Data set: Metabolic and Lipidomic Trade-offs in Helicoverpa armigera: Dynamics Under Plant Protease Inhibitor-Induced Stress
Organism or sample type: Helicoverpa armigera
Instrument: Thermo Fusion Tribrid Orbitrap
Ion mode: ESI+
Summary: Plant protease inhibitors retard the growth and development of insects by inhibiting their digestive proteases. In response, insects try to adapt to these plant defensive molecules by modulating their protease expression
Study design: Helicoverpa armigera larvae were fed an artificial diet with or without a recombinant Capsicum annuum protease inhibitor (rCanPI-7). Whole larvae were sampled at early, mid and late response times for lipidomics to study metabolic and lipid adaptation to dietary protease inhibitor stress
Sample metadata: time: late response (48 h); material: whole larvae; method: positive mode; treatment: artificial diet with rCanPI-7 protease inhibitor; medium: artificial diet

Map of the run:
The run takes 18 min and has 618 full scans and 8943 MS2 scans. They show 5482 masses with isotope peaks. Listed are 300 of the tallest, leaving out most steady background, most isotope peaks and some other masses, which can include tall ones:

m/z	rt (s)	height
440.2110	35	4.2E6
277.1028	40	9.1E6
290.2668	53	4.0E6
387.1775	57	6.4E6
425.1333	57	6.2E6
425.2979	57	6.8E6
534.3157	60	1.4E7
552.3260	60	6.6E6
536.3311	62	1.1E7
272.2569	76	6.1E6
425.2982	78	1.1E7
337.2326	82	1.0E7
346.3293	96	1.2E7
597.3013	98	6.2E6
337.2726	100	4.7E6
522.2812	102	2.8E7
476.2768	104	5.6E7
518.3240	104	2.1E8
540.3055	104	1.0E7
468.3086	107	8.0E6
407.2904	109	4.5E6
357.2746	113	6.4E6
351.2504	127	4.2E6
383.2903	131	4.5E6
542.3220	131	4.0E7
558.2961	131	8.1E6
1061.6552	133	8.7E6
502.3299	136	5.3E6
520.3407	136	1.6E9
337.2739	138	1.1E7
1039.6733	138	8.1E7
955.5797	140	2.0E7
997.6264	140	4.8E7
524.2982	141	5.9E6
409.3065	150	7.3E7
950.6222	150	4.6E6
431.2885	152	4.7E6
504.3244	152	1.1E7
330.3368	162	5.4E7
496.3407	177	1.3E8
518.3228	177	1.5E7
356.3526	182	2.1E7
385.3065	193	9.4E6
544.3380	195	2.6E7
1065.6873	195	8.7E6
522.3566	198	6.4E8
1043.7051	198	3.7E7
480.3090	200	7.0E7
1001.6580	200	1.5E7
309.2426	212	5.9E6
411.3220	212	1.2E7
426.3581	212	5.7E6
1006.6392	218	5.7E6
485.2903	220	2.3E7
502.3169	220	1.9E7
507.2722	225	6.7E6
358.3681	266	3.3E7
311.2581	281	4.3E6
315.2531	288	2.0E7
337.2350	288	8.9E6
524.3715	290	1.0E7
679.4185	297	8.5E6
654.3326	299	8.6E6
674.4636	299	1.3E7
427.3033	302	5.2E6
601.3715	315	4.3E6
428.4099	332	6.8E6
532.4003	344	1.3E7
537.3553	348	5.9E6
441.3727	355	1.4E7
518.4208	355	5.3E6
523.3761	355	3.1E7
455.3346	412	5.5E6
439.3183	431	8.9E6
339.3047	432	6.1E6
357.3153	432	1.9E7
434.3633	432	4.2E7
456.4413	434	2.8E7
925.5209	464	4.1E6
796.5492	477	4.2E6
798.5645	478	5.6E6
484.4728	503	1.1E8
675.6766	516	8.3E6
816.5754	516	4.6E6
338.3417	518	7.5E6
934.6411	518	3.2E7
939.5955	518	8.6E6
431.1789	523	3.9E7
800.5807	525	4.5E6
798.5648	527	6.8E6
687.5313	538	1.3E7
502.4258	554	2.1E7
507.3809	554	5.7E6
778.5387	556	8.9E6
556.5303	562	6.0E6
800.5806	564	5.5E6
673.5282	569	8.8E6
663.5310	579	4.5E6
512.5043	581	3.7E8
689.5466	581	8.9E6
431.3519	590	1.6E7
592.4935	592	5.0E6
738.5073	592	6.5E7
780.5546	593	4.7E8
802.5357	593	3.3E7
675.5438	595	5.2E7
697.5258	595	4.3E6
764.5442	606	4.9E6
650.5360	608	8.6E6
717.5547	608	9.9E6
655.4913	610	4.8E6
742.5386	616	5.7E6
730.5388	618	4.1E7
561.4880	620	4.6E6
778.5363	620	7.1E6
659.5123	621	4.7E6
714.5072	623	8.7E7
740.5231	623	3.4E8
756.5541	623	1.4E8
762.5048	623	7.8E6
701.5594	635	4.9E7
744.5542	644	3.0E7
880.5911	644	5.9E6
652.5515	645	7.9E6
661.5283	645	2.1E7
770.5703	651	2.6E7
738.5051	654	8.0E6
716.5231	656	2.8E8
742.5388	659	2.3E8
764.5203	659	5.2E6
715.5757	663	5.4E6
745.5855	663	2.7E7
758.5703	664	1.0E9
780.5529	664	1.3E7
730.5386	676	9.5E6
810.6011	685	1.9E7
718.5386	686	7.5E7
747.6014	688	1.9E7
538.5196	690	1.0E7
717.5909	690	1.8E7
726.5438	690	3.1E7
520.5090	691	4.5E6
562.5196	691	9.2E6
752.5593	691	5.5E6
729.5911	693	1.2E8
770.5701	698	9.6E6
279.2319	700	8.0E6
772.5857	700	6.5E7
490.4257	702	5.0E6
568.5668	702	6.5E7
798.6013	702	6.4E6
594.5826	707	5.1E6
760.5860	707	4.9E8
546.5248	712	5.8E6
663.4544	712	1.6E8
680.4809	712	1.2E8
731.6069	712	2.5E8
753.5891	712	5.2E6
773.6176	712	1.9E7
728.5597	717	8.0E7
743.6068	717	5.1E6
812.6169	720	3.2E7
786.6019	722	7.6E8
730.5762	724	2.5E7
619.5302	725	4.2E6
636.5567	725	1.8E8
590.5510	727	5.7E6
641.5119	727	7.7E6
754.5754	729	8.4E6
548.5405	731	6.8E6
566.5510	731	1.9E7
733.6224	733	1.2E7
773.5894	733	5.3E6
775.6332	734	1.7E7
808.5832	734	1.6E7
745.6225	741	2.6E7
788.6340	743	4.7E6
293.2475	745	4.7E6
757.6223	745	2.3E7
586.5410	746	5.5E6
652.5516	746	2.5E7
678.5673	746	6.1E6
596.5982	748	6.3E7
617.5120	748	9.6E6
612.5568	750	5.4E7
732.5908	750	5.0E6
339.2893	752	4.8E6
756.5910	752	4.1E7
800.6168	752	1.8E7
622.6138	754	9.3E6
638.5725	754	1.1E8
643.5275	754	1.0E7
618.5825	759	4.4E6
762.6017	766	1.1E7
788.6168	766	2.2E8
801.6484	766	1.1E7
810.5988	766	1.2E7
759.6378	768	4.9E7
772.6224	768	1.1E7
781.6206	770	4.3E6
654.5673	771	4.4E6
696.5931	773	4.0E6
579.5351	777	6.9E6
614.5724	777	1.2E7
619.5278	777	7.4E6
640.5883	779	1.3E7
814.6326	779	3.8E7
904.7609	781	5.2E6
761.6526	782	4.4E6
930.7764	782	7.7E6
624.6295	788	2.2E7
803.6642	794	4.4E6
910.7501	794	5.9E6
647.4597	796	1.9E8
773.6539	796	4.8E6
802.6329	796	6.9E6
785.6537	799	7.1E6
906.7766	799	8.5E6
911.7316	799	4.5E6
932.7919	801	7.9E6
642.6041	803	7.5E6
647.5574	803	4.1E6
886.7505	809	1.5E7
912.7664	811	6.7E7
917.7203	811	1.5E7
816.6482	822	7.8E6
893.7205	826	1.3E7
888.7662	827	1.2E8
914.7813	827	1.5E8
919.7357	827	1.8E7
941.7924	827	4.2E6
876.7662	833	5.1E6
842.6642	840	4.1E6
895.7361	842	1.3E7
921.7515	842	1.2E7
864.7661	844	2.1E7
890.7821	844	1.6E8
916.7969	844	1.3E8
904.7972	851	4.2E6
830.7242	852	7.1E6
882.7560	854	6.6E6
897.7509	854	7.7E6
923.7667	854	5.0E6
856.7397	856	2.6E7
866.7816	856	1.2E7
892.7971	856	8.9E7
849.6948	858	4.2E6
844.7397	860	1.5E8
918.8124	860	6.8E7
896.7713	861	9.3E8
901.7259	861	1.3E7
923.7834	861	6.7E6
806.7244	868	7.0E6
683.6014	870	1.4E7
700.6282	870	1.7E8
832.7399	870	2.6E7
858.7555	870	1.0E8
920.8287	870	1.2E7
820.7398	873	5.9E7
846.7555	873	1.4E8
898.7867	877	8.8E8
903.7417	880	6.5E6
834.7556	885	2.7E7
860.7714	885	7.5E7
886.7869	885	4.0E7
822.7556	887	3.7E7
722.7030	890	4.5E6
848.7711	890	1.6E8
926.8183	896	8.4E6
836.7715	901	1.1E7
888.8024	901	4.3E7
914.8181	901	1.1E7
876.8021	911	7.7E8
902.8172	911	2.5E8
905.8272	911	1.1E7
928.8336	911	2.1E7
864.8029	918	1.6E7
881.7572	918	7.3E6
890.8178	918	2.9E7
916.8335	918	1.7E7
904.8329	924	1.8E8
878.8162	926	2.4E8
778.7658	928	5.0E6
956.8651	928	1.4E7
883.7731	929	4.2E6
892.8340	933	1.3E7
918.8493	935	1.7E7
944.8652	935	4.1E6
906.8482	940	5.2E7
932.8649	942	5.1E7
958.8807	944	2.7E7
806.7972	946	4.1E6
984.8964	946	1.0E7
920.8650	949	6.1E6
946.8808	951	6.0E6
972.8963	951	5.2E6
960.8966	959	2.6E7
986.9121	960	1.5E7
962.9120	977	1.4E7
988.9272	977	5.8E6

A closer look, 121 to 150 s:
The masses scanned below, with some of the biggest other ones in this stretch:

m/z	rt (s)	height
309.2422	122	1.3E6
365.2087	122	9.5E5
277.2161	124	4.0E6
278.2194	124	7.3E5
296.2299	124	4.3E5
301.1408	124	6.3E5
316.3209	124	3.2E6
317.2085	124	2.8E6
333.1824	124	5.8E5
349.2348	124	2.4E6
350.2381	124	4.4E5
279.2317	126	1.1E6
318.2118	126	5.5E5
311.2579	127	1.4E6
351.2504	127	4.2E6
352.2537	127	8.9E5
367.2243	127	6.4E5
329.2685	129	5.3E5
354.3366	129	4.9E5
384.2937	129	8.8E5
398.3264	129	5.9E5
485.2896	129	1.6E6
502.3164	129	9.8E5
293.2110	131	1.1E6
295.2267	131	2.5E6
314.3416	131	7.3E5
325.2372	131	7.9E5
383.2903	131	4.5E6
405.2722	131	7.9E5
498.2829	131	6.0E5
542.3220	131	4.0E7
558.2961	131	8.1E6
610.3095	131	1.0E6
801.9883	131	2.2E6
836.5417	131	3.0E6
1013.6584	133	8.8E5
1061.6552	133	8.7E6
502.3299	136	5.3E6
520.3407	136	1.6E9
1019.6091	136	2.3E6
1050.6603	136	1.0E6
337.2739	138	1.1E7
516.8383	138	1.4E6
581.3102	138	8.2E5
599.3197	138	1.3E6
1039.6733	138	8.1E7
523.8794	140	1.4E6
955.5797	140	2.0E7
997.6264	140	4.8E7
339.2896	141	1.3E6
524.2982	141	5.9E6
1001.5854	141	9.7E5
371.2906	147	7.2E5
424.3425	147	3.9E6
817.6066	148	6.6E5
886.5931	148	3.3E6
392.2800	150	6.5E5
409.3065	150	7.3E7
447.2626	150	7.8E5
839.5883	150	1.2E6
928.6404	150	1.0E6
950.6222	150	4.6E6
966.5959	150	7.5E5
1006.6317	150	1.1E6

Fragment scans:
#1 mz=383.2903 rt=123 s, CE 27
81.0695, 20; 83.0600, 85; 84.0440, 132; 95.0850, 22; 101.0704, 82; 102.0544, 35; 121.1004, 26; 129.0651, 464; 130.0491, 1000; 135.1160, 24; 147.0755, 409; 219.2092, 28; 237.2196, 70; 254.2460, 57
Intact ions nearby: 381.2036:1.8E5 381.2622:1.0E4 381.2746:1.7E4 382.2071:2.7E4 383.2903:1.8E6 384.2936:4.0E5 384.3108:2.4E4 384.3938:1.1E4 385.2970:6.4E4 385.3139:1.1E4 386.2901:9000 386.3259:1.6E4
Lipid FA 16:1 amide of glutamine (C21H38N2O4, [M+H]+), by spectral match. The chain is known only by its carbons and double bonds.
Peak formulas, by exact mass:
  254.2460 = C16H32NO+
  237.2196 = C16H29O+
  219.2092 = C16H27+
  147.0755 = C5H11N2O3+
  135.1160 = C10H15+
  130.0491 = C5H8NO3+
  129.0651 = C5H9N2O2+
  121.1004 = C9H13+
  102.0544 = C4H8NO2+
  101.0704 = C4H9N2O+
  95.0850 = C7H11+
  84.0440 = C4H6NO+
  83.0600 = C4H7N2+
  81.0695 = C6H9+

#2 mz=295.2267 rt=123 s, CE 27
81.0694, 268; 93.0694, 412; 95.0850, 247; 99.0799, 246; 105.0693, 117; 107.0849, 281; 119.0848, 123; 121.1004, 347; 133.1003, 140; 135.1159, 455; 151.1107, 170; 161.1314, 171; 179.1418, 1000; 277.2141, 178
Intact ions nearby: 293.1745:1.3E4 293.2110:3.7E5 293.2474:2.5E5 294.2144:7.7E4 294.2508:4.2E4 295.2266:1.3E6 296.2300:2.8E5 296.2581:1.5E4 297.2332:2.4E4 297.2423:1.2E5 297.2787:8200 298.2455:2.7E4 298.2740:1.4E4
Ion C18H31O3+, likely [M+H]+ of C18H30O3; structure open.
Peak formulas, by exact mass:
  277.2141 = C18H29O2+
  179.1418 = C12H19O+
  161.1314 = C12H17+
  151.1107 = C10H15O+
  135.1159 = C10H15+
  133.1003 = C10H13+
  121.1004 = C9H13+
  119.0848 = C9H11+
  107.0849 = C8H11+
  105.0693 = C8H9+
  99.0799 = C6H11O+
  95.0850 = C7H11+
  93.0694 = C7H9+
  81.0694 = C6H9+

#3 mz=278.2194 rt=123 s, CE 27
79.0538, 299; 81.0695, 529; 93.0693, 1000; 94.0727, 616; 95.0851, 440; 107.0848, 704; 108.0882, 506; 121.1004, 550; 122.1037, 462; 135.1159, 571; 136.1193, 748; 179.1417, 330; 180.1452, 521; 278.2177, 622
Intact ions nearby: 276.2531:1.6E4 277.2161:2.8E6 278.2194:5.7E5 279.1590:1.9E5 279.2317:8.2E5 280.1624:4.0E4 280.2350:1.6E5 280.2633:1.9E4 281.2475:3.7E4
Ion formula C18H29O2+; adduct and structure open. The selected precursor is its M+1 isotope peak.

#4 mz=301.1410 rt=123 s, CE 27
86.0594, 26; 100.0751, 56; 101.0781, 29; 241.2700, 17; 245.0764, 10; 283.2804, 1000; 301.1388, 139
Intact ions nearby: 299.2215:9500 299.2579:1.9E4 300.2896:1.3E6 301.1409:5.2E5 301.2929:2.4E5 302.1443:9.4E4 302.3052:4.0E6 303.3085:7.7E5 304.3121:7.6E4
Ion formula C16H22NaO4+; adduct and structure open. Another ion of the same compound would help confirm this. Some main peaks are unassigned, so the spectrum may be mixed.

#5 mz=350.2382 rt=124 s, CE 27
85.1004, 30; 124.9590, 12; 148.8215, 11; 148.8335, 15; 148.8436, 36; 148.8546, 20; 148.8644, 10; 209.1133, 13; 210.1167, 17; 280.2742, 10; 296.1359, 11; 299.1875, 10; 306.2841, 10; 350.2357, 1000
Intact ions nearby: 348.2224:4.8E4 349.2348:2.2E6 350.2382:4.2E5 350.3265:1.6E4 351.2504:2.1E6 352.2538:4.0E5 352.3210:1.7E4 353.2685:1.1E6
Best ion formula, uncertain: C19H34NaO4+. The selected precursor is its M+1 isotope peak.

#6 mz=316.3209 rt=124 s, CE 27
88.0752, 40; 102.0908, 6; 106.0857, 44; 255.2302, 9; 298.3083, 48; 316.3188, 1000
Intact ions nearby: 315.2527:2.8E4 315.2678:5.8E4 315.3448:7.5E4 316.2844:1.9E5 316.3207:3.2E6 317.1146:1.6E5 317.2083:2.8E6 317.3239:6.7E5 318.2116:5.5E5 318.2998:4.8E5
Ion formula C19H42NO2+; adduct and structure open.
Peak formulas, by exact mass:
  316.3188 = C19H42NO2+ (precursor)
  298.3083 = C19H40NO+

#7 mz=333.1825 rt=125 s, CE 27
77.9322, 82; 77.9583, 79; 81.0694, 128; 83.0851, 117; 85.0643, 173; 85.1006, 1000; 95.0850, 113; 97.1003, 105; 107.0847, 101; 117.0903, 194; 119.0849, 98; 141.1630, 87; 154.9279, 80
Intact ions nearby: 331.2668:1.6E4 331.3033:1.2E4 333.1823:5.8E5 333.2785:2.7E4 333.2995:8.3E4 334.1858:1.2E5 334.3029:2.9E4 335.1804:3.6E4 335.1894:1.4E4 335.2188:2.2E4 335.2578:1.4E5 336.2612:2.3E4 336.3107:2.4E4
Ion formula C18H30KO3+; adduct and structure open. Another ion of the same compound would help confirm this.
Peak formulas, by exact mass:
  141.1630 = C10H21+
  119.0849 = C9H11+
  117.0903 = C6H13O2+
  107.0847 = C8H11+
  97.1003 = C7H13+
  95.0850 = C7H11+
  85.1006 = C6H13+
  85.0643 = C5H9O+
  83.0851 = C6H11+
  81.0694 = C6H9+

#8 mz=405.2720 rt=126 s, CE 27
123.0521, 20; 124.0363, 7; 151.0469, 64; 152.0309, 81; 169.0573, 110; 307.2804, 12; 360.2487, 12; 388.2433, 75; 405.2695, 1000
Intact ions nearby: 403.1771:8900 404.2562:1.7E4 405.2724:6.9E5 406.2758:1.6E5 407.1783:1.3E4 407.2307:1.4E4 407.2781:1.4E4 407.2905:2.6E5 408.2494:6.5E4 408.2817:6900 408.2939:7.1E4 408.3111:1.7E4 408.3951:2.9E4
Appears at about the same time as scan 1, and the two masses fit one molecule, C21H38N2O4, as [M+H]+ there and [M+Na]+ here. Likely the lipid FA 16:1 amide of glutamine (C21H38N2O4, [M+Na]+).
Peak formulas, by exact mass:
  405.2695 = C21H38N2NaO4+ (precursor)
  388.2433 = C21H35NNaO4+
  360.2487 = C20H35NNaO3+
  169.0573 = C5H10N2NaO3+
  152.0309 = C5H7NNaO3+
  151.0469 = C5H8N2NaO2+
  124.0363 = C4H7NNaO2+
  123.0521 = C4H8N2NaO+

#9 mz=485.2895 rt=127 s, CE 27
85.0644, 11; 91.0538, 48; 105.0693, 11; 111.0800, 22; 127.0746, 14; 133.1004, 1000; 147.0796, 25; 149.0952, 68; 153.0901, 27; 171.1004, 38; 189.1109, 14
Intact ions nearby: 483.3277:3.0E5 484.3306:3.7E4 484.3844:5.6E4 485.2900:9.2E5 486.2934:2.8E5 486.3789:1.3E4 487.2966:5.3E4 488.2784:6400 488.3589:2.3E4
C29H40O6, [M+H]+: OC(CO)C1OC(c2ccc(CCC)cc2)OC2C(CCC)OC(c3ccc(CCC)cc3)OC12 or an isomer (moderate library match).
Peak formulas, by exact mass:
  153.0901 = C9H13O2+
  149.0952 = C10H13O+
  147.0796 = C10H11O+
  133.1004 = C10H13+
  111.0800 = C7H11O+
  105.0693 = C8H9+
  91.0538 = C7H7+

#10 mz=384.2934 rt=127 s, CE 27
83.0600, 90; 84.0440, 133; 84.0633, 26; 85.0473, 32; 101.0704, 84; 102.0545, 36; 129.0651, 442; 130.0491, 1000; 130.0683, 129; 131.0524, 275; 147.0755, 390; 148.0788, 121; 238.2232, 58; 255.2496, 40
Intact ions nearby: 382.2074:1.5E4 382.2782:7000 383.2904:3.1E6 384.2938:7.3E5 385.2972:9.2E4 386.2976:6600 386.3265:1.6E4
Likely the lipid FA 16:1 amide of glutamine (C21H38N2O4, [M+H]+). The selected precursor is its M+1 isotope peak.

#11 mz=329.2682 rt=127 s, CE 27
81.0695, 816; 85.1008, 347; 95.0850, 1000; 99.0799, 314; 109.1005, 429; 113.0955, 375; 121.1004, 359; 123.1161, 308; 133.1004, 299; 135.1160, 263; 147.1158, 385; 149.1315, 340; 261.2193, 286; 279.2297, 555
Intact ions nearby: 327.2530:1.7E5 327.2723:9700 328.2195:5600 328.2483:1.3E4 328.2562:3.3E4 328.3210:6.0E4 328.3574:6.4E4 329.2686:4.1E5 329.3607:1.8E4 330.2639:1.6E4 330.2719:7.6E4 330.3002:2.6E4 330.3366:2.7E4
Tentatively the lipid FA 18:1;O2 methyl ester (C19H36O4, [M+H]+).
Peak formulas, by exact mass:
  279.2297 = C18H31O2+
  261.2193 = C18H29O+
  149.1315 = C11H17+
  147.1158 = C11H15+
  135.1160 = C10H15+
  133.1004 = C10H13+
  123.1161 = C9H15+
  121.1004 = C9H13+
  113.0955 = C7H13O+
  109.1005 = C8H13+
  99.0799 = C6H11O+
  95.0850 = C7H11+
  85.1008 = C6H13+
  81.0695 = C6H9+

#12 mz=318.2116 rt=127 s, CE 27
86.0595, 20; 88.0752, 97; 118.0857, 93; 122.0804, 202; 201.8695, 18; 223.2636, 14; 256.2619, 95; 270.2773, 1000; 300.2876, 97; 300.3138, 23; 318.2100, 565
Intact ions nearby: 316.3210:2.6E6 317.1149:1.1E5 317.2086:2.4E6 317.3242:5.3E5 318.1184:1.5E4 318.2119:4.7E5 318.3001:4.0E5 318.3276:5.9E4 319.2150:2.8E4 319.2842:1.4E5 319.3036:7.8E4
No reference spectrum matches. No formula scored well. Small ions: 118.0857 C5H12NO2+, 88.0752 C4H10NO+. The spectrum may be mixed.

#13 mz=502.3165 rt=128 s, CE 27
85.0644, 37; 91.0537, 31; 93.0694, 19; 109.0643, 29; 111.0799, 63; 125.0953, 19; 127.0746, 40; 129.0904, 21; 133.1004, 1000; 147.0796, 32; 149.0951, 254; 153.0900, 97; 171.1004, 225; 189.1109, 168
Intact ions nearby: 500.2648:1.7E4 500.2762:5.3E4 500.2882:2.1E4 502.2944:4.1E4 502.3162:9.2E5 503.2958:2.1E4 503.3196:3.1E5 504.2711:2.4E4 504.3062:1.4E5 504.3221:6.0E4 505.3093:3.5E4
Comes out with scan 9, and together they fit one molecule, C29H40O6, as [M+H]+ there and [M+NH4]+ here. C29H40O6, [M+NH4]+: CCCc1ccc(C2OC(C(O)CO)C3OC(c4ccc(CCC)cc4)OC(CCC)C3O2)cc1 or an isomer (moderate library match).
Peak formulas, by exact mass:
  189.1109 = C9H17O4+
  171.1004 = C9H15O3+
  153.0900 = C9H13O2+
  149.0951 = C10H13O+
  147.0796 = C10H11O+
  133.1004 = C10H13+
  109.0643 = C7H9O+
  91.0537 = C7H7+
  85.0644 = C5H9O+

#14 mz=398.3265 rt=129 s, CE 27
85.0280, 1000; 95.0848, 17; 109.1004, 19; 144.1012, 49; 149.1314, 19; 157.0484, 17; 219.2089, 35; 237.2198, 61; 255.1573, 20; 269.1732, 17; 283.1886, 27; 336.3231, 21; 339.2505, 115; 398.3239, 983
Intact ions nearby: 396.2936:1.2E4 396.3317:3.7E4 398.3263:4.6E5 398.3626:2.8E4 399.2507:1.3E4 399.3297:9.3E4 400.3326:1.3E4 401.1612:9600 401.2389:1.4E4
Lipid: CAR 16:1 (C23H43NO4, [M+H]+).
Peak formulas, by exact mass:
  398.3239 = C23H44NO4+ (precursor)
  339.2505 = C20H35O4+
  237.2198 = C16H29O+
  144.1012 = C7H14NO2+
  85.0280 = C4H5O2+

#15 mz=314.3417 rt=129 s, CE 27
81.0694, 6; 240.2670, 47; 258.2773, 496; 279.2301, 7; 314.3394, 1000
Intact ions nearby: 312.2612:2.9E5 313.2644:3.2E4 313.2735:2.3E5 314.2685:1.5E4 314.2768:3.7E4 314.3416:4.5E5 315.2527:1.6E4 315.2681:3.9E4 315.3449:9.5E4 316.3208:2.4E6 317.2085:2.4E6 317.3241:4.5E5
Ion formula C20H44NO+; adduct and structure open.
Peak formulas, by exact mass:
  314.3394 = C20H44NO+ (precursor)
  258.2773 = C16H36NO+
  240.2670 = C16H34N+

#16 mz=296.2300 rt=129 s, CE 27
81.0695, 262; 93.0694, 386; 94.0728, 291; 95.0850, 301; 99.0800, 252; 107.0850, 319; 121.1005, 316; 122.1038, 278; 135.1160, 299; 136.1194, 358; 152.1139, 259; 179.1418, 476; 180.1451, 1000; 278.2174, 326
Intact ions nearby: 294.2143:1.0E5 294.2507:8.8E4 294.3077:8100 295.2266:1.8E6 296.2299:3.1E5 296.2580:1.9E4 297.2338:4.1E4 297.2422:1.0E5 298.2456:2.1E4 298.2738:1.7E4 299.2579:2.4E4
Ion formula C18H31O3+; adduct and structure open. The selected precursor is its M+1 isotope peak.

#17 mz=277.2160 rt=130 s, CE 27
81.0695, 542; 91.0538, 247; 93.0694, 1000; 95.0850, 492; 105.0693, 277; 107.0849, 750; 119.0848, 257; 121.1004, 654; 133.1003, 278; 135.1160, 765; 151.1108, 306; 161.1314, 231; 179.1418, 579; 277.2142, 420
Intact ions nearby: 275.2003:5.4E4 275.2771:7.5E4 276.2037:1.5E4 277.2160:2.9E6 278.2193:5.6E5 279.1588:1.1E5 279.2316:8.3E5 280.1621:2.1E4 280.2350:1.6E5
Ion formula C18H29O2+; adduct and structure open.
Peak formulas, by exact mass:
  277.2142 = C18H29O2+ (precursor)
  179.1418 = C12H19O+
  161.1314 = C12H17+
  151.1108 = C10H15O+
  135.1160 = C10H15+
  133.1003 = C10H13+
  121.1004 = C9H13+
  119.0848 = C9H11+
  107.0849 = C8H11+
  105.0693 = C8H9+
  95.0850 = C7H11+
  93.0694 = C7H9+
  91.0538 = C7H7+
  81.0695 = C6H9+

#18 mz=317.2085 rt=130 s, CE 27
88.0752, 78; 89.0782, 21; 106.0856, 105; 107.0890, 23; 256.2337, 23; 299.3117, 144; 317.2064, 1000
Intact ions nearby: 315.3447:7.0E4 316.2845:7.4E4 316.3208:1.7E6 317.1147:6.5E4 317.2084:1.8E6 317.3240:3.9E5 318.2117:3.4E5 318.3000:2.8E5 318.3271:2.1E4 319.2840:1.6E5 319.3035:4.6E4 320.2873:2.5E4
Ion formula C18H30NaO3+; adduct and structure open. Another ion of the same compound would help confirm this.

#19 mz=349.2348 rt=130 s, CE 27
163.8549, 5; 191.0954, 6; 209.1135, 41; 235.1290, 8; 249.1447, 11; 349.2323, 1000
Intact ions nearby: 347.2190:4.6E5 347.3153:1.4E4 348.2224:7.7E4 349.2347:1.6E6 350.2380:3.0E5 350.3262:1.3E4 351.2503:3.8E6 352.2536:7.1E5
Best ion formula, uncertain: C19H34NaO4+.
Peak formulas, by exact mass:
  349.2323 = C19H34NaO4+ (precursor)
  249.1447 = C13H22NaO3+
  235.1290 = C12H20NaO3+
  209.1135 = C10H18NaO3+

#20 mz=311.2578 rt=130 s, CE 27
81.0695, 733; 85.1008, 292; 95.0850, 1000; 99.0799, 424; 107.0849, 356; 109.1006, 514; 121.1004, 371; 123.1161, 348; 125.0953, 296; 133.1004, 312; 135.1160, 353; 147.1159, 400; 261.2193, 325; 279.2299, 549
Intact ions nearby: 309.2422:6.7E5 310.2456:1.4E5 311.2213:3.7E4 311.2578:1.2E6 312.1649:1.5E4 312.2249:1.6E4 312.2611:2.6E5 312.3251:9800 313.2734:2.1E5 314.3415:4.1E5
Comes out with scan 11, and the two masses fit one molecule, C19H36O4, as [M+H]+ there and [M+H-H2O]+ here. The ion is then C19H35O3+.
Peak formulas, by exact mass:
  279.2299 = C18H31O2+
  261.2193 = C18H29O+
  147.1159 = C11H15+
  135.1160 = C10H15+
  133.1004 = C10H13+
  125.0953 = C8H13O+
  123.1161 = C9H15+
  121.1004 = C9H13+
  109.1006 = C8H13+
  107.0849 = C8H11+
  99.0799 = C6H11O+
  95.0850 = C7H11+
  85.1008 = C6H13+
  81.0695 = C6H9+

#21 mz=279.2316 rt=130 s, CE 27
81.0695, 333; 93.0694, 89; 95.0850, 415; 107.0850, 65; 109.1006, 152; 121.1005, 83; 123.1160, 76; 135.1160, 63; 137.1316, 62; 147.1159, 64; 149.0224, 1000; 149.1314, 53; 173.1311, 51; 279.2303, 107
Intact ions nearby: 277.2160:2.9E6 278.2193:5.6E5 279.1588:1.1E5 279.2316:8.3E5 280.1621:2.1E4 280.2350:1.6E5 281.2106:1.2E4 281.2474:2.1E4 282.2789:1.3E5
Ion formula C18H31O2+; adduct and structure open.

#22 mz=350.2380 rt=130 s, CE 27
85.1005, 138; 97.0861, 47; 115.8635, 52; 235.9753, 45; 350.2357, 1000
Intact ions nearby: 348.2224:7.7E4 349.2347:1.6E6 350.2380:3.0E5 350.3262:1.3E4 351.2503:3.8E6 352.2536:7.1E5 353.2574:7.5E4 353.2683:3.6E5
Best ion formula, uncertain: C19H34NaO4+. The selected precursor is its M+1 isotope peak.

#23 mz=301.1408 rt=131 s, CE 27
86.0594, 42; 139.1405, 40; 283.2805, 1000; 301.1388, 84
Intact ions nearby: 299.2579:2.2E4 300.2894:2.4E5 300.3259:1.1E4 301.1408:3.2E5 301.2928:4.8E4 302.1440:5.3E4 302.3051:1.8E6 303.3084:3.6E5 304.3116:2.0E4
Ion formula C16H22NaO4+; adduct and structure open. Another ion of the same compound would help confirm this. Some main peaks are unassigned, so the spectrum may be mixed.

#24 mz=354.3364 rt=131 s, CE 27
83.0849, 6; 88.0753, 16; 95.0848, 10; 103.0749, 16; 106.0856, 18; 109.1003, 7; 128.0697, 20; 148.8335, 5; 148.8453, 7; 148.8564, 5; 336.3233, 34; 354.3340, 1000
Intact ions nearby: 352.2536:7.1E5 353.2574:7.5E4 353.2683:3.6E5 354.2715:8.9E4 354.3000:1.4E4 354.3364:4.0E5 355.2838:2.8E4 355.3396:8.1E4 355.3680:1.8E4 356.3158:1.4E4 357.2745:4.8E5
Best ion formula, uncertain: C22H44NO2+.
Peak formulas, by exact mass:
  354.3340 = C22H44NO2+ (precursor)
  336.3233 = C22H42NO+
  128.0697 = C6H10NO2+
  109.1003 = C8H13+
  106.0856 = C4H12NO2+
  103.0749 = C5H11O2+
  95.0848 = C7H11+
  88.0753 = C4H10NO+
  83.0849 = C6H11+

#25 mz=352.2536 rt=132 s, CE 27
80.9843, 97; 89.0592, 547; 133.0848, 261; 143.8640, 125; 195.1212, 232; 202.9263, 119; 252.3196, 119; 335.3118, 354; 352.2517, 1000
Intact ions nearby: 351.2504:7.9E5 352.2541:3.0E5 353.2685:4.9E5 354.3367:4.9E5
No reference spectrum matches. No formula scored well. Small ions: 133.0848 C6H13O3+, 89.0592 C4H9O2+. Often a marker: 133.0848 (polyethylene glycol unit), 89.0592 (polyethylene glycol unit); isomers are possible.

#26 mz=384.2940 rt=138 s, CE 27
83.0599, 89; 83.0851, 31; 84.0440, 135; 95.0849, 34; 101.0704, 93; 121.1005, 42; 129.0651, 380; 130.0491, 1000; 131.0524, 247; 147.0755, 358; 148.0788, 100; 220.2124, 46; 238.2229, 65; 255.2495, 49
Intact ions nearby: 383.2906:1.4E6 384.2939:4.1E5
Tentatively the lipid FA 16:1 amide of glutamine (C21H38N2O4, [M+H]+). The selected precursor is its M+1 isotope peak.

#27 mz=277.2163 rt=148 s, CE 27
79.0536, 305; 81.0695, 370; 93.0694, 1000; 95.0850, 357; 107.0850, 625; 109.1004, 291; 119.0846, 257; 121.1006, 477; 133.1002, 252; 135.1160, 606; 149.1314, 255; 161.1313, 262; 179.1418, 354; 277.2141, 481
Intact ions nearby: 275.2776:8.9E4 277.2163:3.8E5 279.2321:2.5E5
Ion formula C18H29O2+; adduct and structure open. Possibly formed in the source.
Peak formulas, by exact mass:
  277.2141 = C18H29O2+ (precursor)
  179.1418 = C12H19O+
  161.1313 = C12H17+
  149.1314 = C11H17+
  135.1160 = C10H15+
  133.1002 = C10H13+
  121.1006 = C9H13+
  119.0846 = C9H11+
  109.1004 = C8H13+
  107.0850 = C8H11+
  95.0850 = C7H11+
  93.0694 = C7H9+
  81.0695 = C6H9+
  79.0536 = C6H7+

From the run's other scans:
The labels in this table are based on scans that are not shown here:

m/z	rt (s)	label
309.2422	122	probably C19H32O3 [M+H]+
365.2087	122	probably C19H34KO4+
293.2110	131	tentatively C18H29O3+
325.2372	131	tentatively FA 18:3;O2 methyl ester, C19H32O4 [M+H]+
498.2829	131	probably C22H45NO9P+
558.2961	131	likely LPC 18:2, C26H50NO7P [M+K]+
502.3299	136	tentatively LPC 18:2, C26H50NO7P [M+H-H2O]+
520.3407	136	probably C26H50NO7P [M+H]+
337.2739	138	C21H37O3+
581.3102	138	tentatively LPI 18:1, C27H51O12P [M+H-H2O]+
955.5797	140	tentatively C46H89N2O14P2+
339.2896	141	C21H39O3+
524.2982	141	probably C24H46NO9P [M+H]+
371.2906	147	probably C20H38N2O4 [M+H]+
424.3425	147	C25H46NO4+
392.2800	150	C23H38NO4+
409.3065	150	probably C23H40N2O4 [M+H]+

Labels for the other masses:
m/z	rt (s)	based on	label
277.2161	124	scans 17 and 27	C18H29O2+
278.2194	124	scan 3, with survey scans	probably an isotope peak of 277.2161
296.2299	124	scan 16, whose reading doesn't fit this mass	not assigned
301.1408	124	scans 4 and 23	probably C16H22NaO4+ (the spectrum may be mixed)
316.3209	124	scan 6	C19H42NO2+
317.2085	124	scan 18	probably C18H30NaO3+
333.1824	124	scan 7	probably C18H30KO3+
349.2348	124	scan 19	tentatively C19H34NaO4+
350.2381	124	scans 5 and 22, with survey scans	probably an isotope peak of 349.2348
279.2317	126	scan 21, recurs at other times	probably C18H31O2+ (perhaps background, or a peak's tail)
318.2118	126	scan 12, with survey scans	probably an isotope peak of 317.2085
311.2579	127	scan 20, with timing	probably [M+H-H2O]+ of the molecule that gives 329.2685 (tentatively FA 18:1;O2 methyl ester)
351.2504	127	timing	probably [M+Na]+ of the molecule that gives 329.2685 (tentatively FA 18:1;O2 methyl ester)
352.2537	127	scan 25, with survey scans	probably an isotope peak of 351.2504
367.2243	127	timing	probably [M+K]+ of the molecule that gives 329.2685 (tentatively FA 18:1;O2 methyl ester)
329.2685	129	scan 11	tentatively FA 18:1;O2 methyl ester, C19H36O4 [M+H]+
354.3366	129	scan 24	tentatively C22H44NO2+
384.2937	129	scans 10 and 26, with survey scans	probably an isotope peak of 383.2903
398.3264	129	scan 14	CAR 16:1, C23H43NO4 [M+H]+
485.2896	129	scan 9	tentatively CCCc1ccc(C2OC(C(O)CO)C3OC(c4ccc(CCC)cc4)OC(CCC)C3O2)cc1 or an isomer, C29H40O6 [M+H]+
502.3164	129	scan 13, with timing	probably [M+NH4]+ of the molecule that gives 485.2896 (C29H40O6)
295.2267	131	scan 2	probably C18H30O3 [M+H]+
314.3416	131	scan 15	C20H44NO+
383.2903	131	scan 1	putatively FA 16:1 amide of glutamine, C21H38N2O4 [M+H]+
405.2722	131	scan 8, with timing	probably [M+Na]+ of the molecule that gives 383.2903 (putatively FA 16:1 amide of glutamine)
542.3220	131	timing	probably [M+Na]+ of the molecule that gives 558.2961 (likely LPC 18:2)
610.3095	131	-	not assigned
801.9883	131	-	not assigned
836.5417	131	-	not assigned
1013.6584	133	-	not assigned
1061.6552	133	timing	probably [2M+Na]+ of the molecule that gives 502.3299 (tentatively LPC 18:2)
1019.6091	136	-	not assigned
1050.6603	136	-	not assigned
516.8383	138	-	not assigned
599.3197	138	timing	probably [M+H]+ of the molecule that gives 581.3102 (tentatively LPI 18:1)
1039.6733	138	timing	probably [2M+H]+ of the molecule that gives 520.3407 (C26H50NO7P)
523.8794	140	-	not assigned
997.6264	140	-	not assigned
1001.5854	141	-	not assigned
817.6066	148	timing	probably [2M+H]+ of the molecule that gives 409.3065 (C23H40N2O4)
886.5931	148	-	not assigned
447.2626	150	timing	probably [M+K]+ of the molecule that gives 409.3065 (C23H40N2O4)
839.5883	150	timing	probably [2M+Na]+ of the molecule that gives 409.3065 (C23H40N2O4)
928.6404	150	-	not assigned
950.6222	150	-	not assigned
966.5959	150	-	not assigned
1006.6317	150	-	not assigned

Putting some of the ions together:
- At 129 s, 2 masses probably come from one molecule, tentatively CCCc1ccc(C2OC(C(O)CO)C3OC(c4ccc(CCC)cc4)OC(CCC)C3O2)cc1 or an isomer (C29H40O6): 485.2896 [M+H]+ and 502.3164 [M+NH4]+.
- At 129 s, 4 masses probably come from one molecule, tentatively FA 18:1;O2 methyl ester (C19H36O4): 329.2685 [M+H]+, 351.2504 [M+Na]+, 367.2243 [M+K]+ and 311.2579 [M+H-H2O]+.
- At 131 s, 2 masses probably come from one molecule, putatively FA 16:1 amide of glutamine (C21H38N2O4): 383.2903 [M+H]+ and 405.2722 [M+Na]+.
- At 131 s, 2 masses probably come from one molecule, likely LPC 18:2 (C26H50NO7P): 558.2961 [M+K]+ and 542.3220 [M+Na]+.
- At 136 s, 2 masses probably come from one molecule, tentatively LPC 18:2 (C26H50NO7P): 502.3299 [M+H-H2O]+ and 1061.6552 [2M+Na]+.
- At 136 s, 2 masses probably come from one molecule, C26H50NO7P: 520.3407 [M+H]+ and 1039.6733 [2M+H]+.
- At 138 s, 2 masses probably come from one molecule, tentatively LPI 18:1 (C27H51O12P): 581.3102 [M+H-H2O]+ and 599.3197 [M+H]+.
- At 150 s, 4 masses probably come from one molecule, C23H40N2O4: 409.3065 [M+H]+, 447.2626 [M+K]+, 817.6066 [2M+H]+ and 839.5883 [2M+Na]+.